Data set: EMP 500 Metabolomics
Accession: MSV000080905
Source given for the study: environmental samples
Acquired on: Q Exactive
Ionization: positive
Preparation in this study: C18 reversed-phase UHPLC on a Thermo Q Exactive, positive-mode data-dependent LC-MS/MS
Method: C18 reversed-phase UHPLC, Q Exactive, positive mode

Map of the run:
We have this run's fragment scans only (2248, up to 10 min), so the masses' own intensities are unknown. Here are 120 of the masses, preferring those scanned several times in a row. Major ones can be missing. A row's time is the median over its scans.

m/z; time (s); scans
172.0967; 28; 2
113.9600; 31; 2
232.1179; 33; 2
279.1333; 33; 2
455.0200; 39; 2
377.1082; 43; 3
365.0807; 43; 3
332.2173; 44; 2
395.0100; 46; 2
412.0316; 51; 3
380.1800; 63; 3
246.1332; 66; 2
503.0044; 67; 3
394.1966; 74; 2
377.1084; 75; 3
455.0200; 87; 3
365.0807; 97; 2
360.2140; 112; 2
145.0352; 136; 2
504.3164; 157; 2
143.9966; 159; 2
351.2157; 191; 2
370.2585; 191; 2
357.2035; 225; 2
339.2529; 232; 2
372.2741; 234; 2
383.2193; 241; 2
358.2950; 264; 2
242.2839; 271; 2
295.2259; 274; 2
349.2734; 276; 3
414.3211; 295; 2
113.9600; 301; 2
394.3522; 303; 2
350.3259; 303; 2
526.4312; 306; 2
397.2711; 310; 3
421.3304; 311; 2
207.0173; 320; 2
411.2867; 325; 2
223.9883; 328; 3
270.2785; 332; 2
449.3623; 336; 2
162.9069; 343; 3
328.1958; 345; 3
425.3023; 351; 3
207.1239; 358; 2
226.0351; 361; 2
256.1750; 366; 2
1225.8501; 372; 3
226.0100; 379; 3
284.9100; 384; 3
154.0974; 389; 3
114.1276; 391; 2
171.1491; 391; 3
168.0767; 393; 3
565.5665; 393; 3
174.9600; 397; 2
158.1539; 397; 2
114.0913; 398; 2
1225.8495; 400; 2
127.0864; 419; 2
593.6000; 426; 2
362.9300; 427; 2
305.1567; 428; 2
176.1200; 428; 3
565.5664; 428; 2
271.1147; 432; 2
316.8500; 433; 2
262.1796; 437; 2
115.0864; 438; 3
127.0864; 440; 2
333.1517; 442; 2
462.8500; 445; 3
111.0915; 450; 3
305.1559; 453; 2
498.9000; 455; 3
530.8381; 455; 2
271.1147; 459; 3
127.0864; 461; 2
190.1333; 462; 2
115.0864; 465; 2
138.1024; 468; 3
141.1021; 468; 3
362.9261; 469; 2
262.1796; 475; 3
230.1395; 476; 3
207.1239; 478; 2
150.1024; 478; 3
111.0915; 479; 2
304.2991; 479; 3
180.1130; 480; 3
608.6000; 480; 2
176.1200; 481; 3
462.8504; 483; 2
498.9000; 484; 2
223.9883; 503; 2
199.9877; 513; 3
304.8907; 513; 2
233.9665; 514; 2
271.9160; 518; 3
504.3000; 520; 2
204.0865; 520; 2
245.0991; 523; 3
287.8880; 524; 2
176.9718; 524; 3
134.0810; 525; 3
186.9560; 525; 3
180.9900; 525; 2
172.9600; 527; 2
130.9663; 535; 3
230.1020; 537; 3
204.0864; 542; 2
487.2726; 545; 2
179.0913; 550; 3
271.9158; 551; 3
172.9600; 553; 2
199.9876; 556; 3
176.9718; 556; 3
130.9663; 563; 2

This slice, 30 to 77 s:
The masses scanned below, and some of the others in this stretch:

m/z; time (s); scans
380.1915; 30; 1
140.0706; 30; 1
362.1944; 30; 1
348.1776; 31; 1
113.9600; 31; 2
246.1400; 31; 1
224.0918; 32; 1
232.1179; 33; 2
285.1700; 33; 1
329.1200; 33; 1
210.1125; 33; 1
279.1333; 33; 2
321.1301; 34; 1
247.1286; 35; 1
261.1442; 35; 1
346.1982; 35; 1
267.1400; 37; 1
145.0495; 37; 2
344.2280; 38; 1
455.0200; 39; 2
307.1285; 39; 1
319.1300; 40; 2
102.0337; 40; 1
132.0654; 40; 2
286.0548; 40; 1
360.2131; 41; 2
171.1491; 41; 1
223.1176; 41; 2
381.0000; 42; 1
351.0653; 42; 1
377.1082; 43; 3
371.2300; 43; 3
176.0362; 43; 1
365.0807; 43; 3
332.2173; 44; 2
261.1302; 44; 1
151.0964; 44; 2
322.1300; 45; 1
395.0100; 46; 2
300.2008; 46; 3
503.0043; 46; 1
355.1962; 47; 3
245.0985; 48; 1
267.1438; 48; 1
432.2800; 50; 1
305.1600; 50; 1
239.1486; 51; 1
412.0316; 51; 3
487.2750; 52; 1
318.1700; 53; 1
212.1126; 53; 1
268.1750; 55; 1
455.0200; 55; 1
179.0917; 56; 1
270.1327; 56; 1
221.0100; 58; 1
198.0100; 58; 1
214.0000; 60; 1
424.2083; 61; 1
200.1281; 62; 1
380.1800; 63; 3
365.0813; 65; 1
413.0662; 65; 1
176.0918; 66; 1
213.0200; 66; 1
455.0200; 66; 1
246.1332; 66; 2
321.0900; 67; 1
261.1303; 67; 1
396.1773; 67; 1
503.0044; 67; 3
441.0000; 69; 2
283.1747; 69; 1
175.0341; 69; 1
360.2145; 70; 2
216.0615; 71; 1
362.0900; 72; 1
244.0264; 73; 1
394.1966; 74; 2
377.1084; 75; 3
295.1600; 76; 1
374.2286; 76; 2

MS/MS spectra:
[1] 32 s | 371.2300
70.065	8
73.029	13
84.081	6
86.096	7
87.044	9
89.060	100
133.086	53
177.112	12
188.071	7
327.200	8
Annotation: Low-mass fragments fit 89.060 C4H9O2+, 87.044 C4H7O2+, 86.096 C5H12N+, 84.081 C5H10N+, 73.029 C3H5O2+, 70.065 C4H8N+. Possible markers: 89.060 (polyethylene glycol unit).

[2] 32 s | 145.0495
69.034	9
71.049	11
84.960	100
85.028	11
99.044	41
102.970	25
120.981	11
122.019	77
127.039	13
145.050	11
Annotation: Best ion formula, uncertain: C6H9O4+. Some main peaks are unassigned, so the spectrum may be mixed.

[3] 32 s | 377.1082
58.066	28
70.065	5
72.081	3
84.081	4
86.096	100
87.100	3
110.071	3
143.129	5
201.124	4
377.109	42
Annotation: Tentative formulas, best first: C16H17N4O7+, score 0.58. Top candidate: [M+H]+ of C16H16N4O7. Assuming C16H17N4O7+: fragment formulas: 84.081 C5H10N+, 70.065 C4H8N+, 58.066 C3H8N+.

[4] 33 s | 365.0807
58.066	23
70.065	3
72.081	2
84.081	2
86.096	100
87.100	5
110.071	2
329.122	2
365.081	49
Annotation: Low-mass fragments fit 86.096 C5H12N+, 58.066 C3H8N+. Possible markers: 86.096 (leucine or isoleucine immonium). Tentative formulas, best first: C12H17N2O11+, score 0.17.

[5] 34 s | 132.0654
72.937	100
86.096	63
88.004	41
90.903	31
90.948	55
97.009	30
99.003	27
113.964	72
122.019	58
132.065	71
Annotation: Best ion formula, uncertain: C5H10NO3+. Some main peaks are unassigned, so the spectrum may be mixed.

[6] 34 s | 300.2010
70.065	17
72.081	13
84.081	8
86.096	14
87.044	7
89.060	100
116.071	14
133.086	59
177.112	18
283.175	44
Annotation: [M+NH4]+ of C12H26O7: Hexaethylene glycol, OCCOCCOCCOCCOCCOCCO. Likely class: Organooxygen compounds.
Assigned peaks: 283.175 C12H27O7+ | 133.086 C6H13O3+ (*CCOCCOCCO) | 89.060 C4H9O2+ (*CCOCCO) | 87.044 C4H7O2+
Possible structures for C12H26O7 [M+NH4]+ (probability): Hexaethylene glycol, OCCOCCOCCOCCOCCOCCO, p=90% | not listed, p=10%

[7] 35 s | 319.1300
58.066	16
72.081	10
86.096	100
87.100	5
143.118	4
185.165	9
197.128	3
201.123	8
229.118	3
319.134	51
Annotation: Low-mass fragments fit 86.096 C5H12N+, 72.081 C4H10N+, 58.066 C3H8N+. Possible markers: 86.096 (leucine or isoleucine immonium).

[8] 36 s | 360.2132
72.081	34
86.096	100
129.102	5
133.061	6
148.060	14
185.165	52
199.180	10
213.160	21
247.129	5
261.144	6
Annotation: C16H30N3O6+; most likely C16H29N3O6 as [M+H]+. No structure assigned. Likely class: Polypeptides.
Assigned peaks: 261.144 C11H21N2O5+ | 247.129 C10H19N2O5+ | 213.160 C11H21N2O2+ | 199.180 C11H23N2O+ | 185.165 C10H21N2O+ | 148.060 C5H10NO4+ | 133.061 C4H9N2O3+ | 129.102 C6H13N2O+ | 86.096 C5H12N+ | 72.081 C4H10N+
Possible structures for C16H29N3O6 [M+H]+ (probability): Ile-Val-Glu, CCC(C)C(N)C(=O)NC(C(=O)NC(CCC(=O)O)C(=O)O)C(C)C, p=48% | Leu-Val-Glu, CC(C)CC(N)C(=O)NC(C(=O)NC(CCC(=O)O)C(=O)O)C(C)C, p=6% | Val-Ile-Glu, CCC(C)C(NC(=O)C(N)C(C)C)C(=O)NC(CCC(=O)O)C(=O)O, p=4% | not listed, p=42%

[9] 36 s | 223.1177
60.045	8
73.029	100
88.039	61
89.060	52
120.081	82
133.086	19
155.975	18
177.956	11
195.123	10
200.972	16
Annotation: Precursor loses CO to 195.123. Low-mass fragments fit 120.081 C8H10N+, 89.060 C4H9O2+, 88.039 C3H6NO2+, 73.029 C3H5O2+, 60.045 C2H6NO+. Possible markers: 120.081 (phenylalanine immonium), 89.060 (polyethylene glycol unit). Tentative formulas, best first: C10H15N4O2+, score 0.12.

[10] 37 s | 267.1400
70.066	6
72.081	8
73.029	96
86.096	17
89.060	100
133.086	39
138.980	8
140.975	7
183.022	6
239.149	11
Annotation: Low-mass fragments fit 89.060 C4H9O2+, 73.029 C3H5O2+. Possible markers: 89.060 (polyethylene glycol unit).

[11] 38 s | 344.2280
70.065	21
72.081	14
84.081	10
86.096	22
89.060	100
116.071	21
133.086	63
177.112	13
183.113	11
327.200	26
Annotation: Ion formula C14H34NO8+; adduct and structure open. Likely class: Organooxygen compounds.
Assigned peaks: 327.200 C14H31O8+ | 177.112 C8H17O4+ | 133.086 C6H13O3+ | 89.060 C4H9O2+

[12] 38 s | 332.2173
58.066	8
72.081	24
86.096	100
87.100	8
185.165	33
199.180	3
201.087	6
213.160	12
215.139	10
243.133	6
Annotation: [M+H]+ of C15H29N3O5; a weak lead is Leu-Val-Thr, CC(C)CC(N)C(=O)NC(C(=O)NC(C(=O)O)C(C)O)C(C)C or something close to it. Likely class: Polypeptides.
Assigned peaks: 243.133 C11H19N2O4+ | 215.139 C10H19N2O3+ | 213.160 C11H21N2O2+ | 201.087 C8H13N2O4+ | 185.165 C10H21N2O+ | 86.096 C5H12N+ | 72.081 C4H10N+ | 58.066 C3H8N+
Possible structures for C15H29N3O5 [M+H]+ (probability): Leu-Val-Thr, CC(C)CC(N)C(=O)NC(C(=O)NC(C(=O)O)C(C)O)C(C)C, p=9% | Val-Leu-Thr, CC(C)CC(NC(=O)C(N)C(C)C)C(=O)NC(C(=O)O)C(C)O, p=5% | Ile-Val-Thr, CCC(C)C(N)C(=O)NC(C(=O)NC(C(=O)O)C(C)O)C(C)C, p=4% | not listed, p=82%

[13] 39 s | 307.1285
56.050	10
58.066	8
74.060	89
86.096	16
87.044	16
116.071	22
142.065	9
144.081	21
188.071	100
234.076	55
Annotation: Best ion formula, uncertain: C15H19N2O5+.
Assigned peaks: 234.076 C12H12NO4+ | 188.071 C11H10NO2+ | 144.081 C10H10N+ | 142.065 C10H8N+ | 116.071 C5H10NO2+ | 87.044 C4H7O2+ | 86.096 C5H12N+ | 74.060 C3H8NO+ | 58.066 C3H8N+ | 56.050 C3H6N+
Possible structures for C15H18N2O5 [M+H]+ (probability): CC(O)C(NC(Cc1c[nH]c2ccccc12)C(=O)O)C(=O)O, p=13% | not listed, p=87%

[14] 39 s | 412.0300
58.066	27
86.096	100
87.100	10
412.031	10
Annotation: Low-mass fragments fit 86.096 C5H12N+, 58.066 C3H8N+. Possible markers: 86.096 (leucine or isoleucine immonium).

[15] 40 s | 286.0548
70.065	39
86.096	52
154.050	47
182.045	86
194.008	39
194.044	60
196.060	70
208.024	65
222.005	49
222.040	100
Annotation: Best ion formula, uncertain: C11H12NO8+.
Assigned peaks: 222.040 C10H8NO5+ | 208.024 C9H6NO5+ | 196.060 C9H10NO4+ | 194.044 C9H8NO4+ | 182.045 C8H8NO4+ | 154.050 C7H8NO3+ | 70.065 C4H8N+

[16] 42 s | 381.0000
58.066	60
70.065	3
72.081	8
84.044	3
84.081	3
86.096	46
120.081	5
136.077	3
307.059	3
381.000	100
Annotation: Low-mass fragments fit 120.081 C8H10N+, 86.096 C5H12N+, 72.081 C4H10N+, 58.066 C3H8N+. Possible markers: 86.096 (leucine or isoleucine immonium). Tentative formulas, best first: C14H14BrN4O2S+, score 0.34; C16H15BrClN2O2+, score 0.08.

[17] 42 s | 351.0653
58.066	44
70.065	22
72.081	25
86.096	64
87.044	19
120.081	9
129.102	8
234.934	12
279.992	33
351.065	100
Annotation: Low-mass fragments fit 120.081 C8H10N+, 87.044 C4H7O2+, 86.096 C5H12N+, 72.081 C4H10N+, 70.065 C4H8N+, 58.066 C3H8N+. Possible markers: 86.096 (leucine or isoleucine immonium), 70.065 (proline immonium). Tentative formulas, best first: C17H17Cl2N2O2+, score 0.41.

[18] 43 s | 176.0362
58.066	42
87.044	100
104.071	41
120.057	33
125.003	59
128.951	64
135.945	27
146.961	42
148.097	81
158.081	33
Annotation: Low-mass fragments fit 104.071 C4H10NO2+, 87.044 C4H7O2+, 58.066 C3H8N+.

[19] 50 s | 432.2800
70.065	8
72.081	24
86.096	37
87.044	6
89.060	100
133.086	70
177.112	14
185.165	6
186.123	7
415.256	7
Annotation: Ion formula C18H42NO10+; adduct and structure open. Likely class: Organooxygen compounds.
Assigned peaks: 415.256 C18H39O10+ | 177.112 C8H17O4+ | 133.086 C6H13O3+ | 89.060 C4H9O2+ | 87.044 C4H7O2+

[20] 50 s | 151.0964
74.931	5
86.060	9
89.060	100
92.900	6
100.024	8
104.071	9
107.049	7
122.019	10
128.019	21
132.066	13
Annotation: C6H15O4+; most likely C6H14O4 as [M+H]+. No structure assigned.
Assigned peaks: 89.060 C4H9O2+
Possible structures for C6H14O4 [M+H]+ (probability): Triethylene glycol, OCCOCCOCCO, p=56% | not listed, p=44%

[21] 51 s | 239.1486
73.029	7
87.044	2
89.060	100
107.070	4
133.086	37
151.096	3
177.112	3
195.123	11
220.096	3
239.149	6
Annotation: Ion formula C10H23O6+; adduct and structure open. Likely class: Organooxygen compounds. May be an in-source fragment.
Assigned peaks: 239.149 precursor | 195.123 C8H19O5+ | 133.086 C6H13O3+ | 89.060 C4H9O2+ | 73.029 C3H5O2+

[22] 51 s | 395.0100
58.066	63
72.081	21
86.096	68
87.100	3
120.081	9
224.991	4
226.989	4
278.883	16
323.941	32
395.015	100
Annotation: Low-mass fragments fit 120.081 C8H10N+, 86.096 C5H12N+, 72.081 C4H10N+, 58.066 C3H8N+. Possible markers: 86.096 (leucine or isoleucine immonium).

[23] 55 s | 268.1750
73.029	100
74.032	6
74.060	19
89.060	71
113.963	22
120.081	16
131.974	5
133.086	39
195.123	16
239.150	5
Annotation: C11H26NO6+; most likely C11H22O6 as [M+NH4]+. No structure assigned.
Assigned peaks: 239.150 C10H23O6+ | 195.123 C8H19O5+ | 133.086 C6H13O3+ | 89.060 C4H9O2+ | 73.029 C3H5O2+
Possible structures for C11H22O6 [M+NH4]+ (probability): CCOCCOCCOCCOCCOC=O (in silico), p=10% | 3-[2-[2-[2-(2-hydroxyethoxy)ethoxy]ethoxy]ethoxy]propanal, O=CCCOCCOCCOCCOCCO, p=9% | 2-[2-[2-[2-(oxiran-2-ylmethoxy)ethoxy]ethoxy]ethoxy]ethanol, OCCOCCOCCOCCOCC1CO1, p=4% | not listed, p=77%

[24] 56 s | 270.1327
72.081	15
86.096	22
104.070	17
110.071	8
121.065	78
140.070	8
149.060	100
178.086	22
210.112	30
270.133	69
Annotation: C13H20NO5+; most likely C13H19NO5 as [M+H]+. No structure assigned. Likely class: Carboxylic acids and derivatives.
Assigned peaks: 270.133 precursor | 210.112 C11H16NO3+ | 178.086 C10H12NO2+ | 149.060 C9H9O2+ | 140.070 C7H10NO2+ | 121.065 C8H9O+ | 104.070 C4H10NO2+ | 86.096 C5H12N+ | 72.081 C4H10N+
Possible structures for C13H19NO5 [M+H]+ (probability): COC(=O)C(NCC(O)C(O)CO)c1ccccc1 (in silico), p=14% | O=C(O)C(Cc1ccccc1)NCC(O)C(O)CO, p=4% | not listed, p=82%

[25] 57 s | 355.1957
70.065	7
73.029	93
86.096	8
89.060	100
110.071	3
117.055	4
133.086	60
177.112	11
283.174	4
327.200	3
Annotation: C15H31O9+; most likely C15H30O9 as [M+H]+. No structure assigned. Likely class: Carboxylic acids and derivatives.
Assigned peaks: 177.112 C8H17O4+ | 133.086 C6H13O3+ | 117.055 C5H9O3+ | 89.060 C4H9O2+ | 73.029 C3H5O2+
Possible structures for C15H30O9 [M+H]+ (probability): O=COCCOCCOCCOCCOCCOCCOCCO (in silico), p=22% | not listed, p=78%

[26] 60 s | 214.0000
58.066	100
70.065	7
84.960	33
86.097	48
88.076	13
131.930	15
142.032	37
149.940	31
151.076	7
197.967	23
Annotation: No annotation.

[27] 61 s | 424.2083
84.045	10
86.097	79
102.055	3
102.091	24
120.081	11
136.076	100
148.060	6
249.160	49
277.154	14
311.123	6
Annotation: C20H30N3O7+; most likely C20H29N3O7 as [M+H]+. No structure assigned.
Assigned peaks: 311.123 C14H19N2O6+ | 277.154 C15H21N2O3+ | 249.160 C14H21N2O2+ | 148.060 C5H10NO4+ | 136.076 C8H10NO+ | 120.081 C8H10N+ | 102.091 C5H12NO+ | 86.097 C5H12N+ | 84.045 C4H6NO+
Possible structures for C20H29N3O7 [M+H]+ (probability): Tyr-Leu-Glu, CC(C)CC(NC(=O)C(N)Cc1ccc(O)cc1)C(=O)NC(CCC(=O)O)C(=O)O, p=49% | Tyr-Ile-Glu, CCC(C)C(NC(=O)C(N)Cc1ccc(O)cc1)C(=O)NC(CCC(=O)O)C(=O)O, p=5% | not listed, p=46%

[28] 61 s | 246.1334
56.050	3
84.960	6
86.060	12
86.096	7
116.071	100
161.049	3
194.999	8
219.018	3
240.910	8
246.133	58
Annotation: C11H20NO5+; most likely C11H19NO5 as [M+H]+. No structure assigned. A better scan would help confirm this.
Assigned peaks: 246.133 precursor | 116.071 C5H10NO2+ | 86.096 C5H12N+ | 86.060 C4H8NO+

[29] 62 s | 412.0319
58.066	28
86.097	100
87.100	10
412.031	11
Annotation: Low-mass fragments fit 86.097 C5H12N+, 58.066 C3H8N+. Possible markers: 86.097 (leucine or isoleucine immonium). Tentative formulas, best first: C16H14NO10S+, score 0.26.

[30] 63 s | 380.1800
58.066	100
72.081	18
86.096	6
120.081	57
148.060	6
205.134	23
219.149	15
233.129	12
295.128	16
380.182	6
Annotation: C18H26N3O6+; most likely C18H25N3O6 as [M+H]+. No structure assigned.
Assigned peaks: 380.182 precursor | 295.128 C14H19N2O5+ | 233.129 C13H17N2O2+ | 219.149 C13H19N2O+ | 205.134 C12H17N2O+ | 148.060 C5H10NO4+ | 120.081 C8H10N+ | 86.096 C5H12N+ | 72.081 C4H10N+ | 58.066 C3H8N+

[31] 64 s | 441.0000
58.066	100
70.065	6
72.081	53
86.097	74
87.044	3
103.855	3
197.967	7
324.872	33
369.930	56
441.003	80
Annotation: Low-mass fragments fit 86.097 C5H12N+, 72.081 C4H10N+, 70.065 C4H8N+, 58.066 C3H8N+. Possible markers: 86.097 (leucine or isoleucine immonium).

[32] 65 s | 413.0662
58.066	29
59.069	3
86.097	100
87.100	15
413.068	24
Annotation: Low-mass fragments fit 86.097 C5H12N+, 58.066 C3H8N+. Possible markers: 86.097 (leucine or isoleucine immonium). Tentative formulas, best first: C12H17N2O14+, score 0.23.

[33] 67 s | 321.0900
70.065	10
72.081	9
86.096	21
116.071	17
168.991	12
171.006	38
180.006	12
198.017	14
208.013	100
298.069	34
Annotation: Low-mass fragments fit 116.071 C5H10NO2+, 86.096 C5H12N+, 72.081 C4H10N+, 70.065 C4H8N+. Possible markers: 86.096 (leucine or isoleucine immonium).

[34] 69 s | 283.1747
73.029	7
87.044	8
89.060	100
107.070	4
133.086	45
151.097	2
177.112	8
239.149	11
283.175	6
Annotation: [M+H]+ of Hexaethylene glycol (C12H26O7); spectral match. OCCOCCOCCOCCOCCOCCO. Compound class: Organic oxygen compounds / Organooxygen compounds.
Assigned peaks: 283.175 precursor | 239.149 C10H23O6+ | 177.112 C8H17O4+ (*CCOCCOCCOCCO) | 151.097 C6H15O4+ (*OCCOCCOCCO) | 133.086 C6H13O3+ (*CCOCCOCCO) | 89.060 C4H9O2+ (*CCOCCO) | 87.044 C4H7O2+

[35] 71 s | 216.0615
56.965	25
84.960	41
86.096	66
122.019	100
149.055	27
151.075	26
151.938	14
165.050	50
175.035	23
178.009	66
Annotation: No confident match or formula.

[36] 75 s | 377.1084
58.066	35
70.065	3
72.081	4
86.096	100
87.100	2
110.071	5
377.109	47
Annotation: Tentative formulas, best first: C16H17N4O7+, score 0.59. Top candidate: [M+H]+ of C16H16N4O7. Assuming C16H17N4O7+: peaks explained: 110.071 C5H8N3+, 72.081 C4H10N+, 58.066 C3H8N+.

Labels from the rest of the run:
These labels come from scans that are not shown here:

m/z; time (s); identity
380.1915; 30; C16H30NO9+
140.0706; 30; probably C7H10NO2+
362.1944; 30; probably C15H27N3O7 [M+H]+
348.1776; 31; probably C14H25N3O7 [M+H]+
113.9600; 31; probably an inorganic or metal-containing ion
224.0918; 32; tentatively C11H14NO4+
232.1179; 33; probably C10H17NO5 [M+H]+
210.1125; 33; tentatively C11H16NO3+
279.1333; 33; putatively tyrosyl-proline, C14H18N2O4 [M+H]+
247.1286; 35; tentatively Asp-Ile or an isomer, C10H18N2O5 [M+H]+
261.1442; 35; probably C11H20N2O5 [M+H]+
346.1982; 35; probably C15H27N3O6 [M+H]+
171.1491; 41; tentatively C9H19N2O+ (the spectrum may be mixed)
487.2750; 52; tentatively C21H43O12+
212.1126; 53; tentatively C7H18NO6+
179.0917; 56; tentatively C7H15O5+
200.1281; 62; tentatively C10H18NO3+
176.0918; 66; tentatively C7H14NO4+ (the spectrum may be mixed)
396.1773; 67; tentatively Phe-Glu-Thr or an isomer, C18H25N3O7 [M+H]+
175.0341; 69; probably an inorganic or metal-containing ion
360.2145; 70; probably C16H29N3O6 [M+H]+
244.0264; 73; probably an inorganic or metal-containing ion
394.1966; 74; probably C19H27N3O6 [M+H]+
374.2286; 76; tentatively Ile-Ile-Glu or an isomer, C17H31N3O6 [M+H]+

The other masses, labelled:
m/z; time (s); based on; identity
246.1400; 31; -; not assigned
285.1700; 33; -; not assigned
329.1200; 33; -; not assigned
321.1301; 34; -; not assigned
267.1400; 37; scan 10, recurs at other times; not assigned (perhaps background, or a peak's tail)
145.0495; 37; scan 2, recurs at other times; tentatively C6H9O4+ (the spectrum may be mixed) (perhaps background, or a peak's tail)
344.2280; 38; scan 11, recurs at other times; C14H34NO8+ (perhaps background, or a peak's tail)
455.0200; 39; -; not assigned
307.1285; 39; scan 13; tentatively C15H19N2O5+
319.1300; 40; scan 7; not assigned
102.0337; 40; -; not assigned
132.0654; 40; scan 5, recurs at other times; tentatively C5H10NO3+ (the spectrum may be mixed) (perhaps background, or a peak's tail)
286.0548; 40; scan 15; tentatively C11H12NO8+
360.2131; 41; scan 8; probably C16H29N3O6 [M+H]+
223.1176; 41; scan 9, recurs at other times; not assigned (perhaps background, or a peak's tail)
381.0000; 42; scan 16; not assigned
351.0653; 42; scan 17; not assigned
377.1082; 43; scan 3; not assigned
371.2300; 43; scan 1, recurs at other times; not assigned (perhaps background, or a peak's tail)
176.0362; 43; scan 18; not assigned
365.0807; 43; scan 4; not assigned
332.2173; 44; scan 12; tentatively Leu-Val-Thr or an isomer, C15H29N3O5 [M+H]+
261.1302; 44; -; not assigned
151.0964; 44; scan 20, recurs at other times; probably C6H14O4 [M+H]+ (perhaps background, or a peak's tail)
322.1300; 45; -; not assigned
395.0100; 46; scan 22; not assigned
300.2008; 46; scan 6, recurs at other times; Hexaethylene glycol, C12H26O7 [M+NH4]+, usually a lab contaminant (perhaps background, or a peak's tail)
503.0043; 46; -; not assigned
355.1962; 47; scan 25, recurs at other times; probably C15H30O9 [M+H]+ (perhaps background, or a peak's tail)
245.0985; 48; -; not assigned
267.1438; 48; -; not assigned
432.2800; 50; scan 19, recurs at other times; C18H42NO10+ (perhaps background, or a peak's tail)
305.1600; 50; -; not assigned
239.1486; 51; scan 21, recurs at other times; C10H23O6+ (perhaps background, or a peak's tail)
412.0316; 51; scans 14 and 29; not assigned
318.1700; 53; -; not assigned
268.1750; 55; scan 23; probably C11H22O6 [M+NH4]+
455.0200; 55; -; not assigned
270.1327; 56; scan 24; probably C13H19NO5 [M+H]+
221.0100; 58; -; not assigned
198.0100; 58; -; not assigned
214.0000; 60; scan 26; not assigned
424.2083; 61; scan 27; probably C20H29N3O7 [M+H]+
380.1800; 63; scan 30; probably C18H25N3O6 [M+H]+
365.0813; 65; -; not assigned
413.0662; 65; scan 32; not assigned
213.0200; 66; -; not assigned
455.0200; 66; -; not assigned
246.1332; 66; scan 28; probably C11H19NO5 [M+H]+
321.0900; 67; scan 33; not assigned
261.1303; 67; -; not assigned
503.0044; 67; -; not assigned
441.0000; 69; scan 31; not assigned
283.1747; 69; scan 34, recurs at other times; putatively Hexaethylene glycol, C12H26O7 [M+H]+, usually a lab contaminant (perhaps background, or a peak's tail)
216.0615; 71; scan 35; not assigned
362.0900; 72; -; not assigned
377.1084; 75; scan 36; not assigned
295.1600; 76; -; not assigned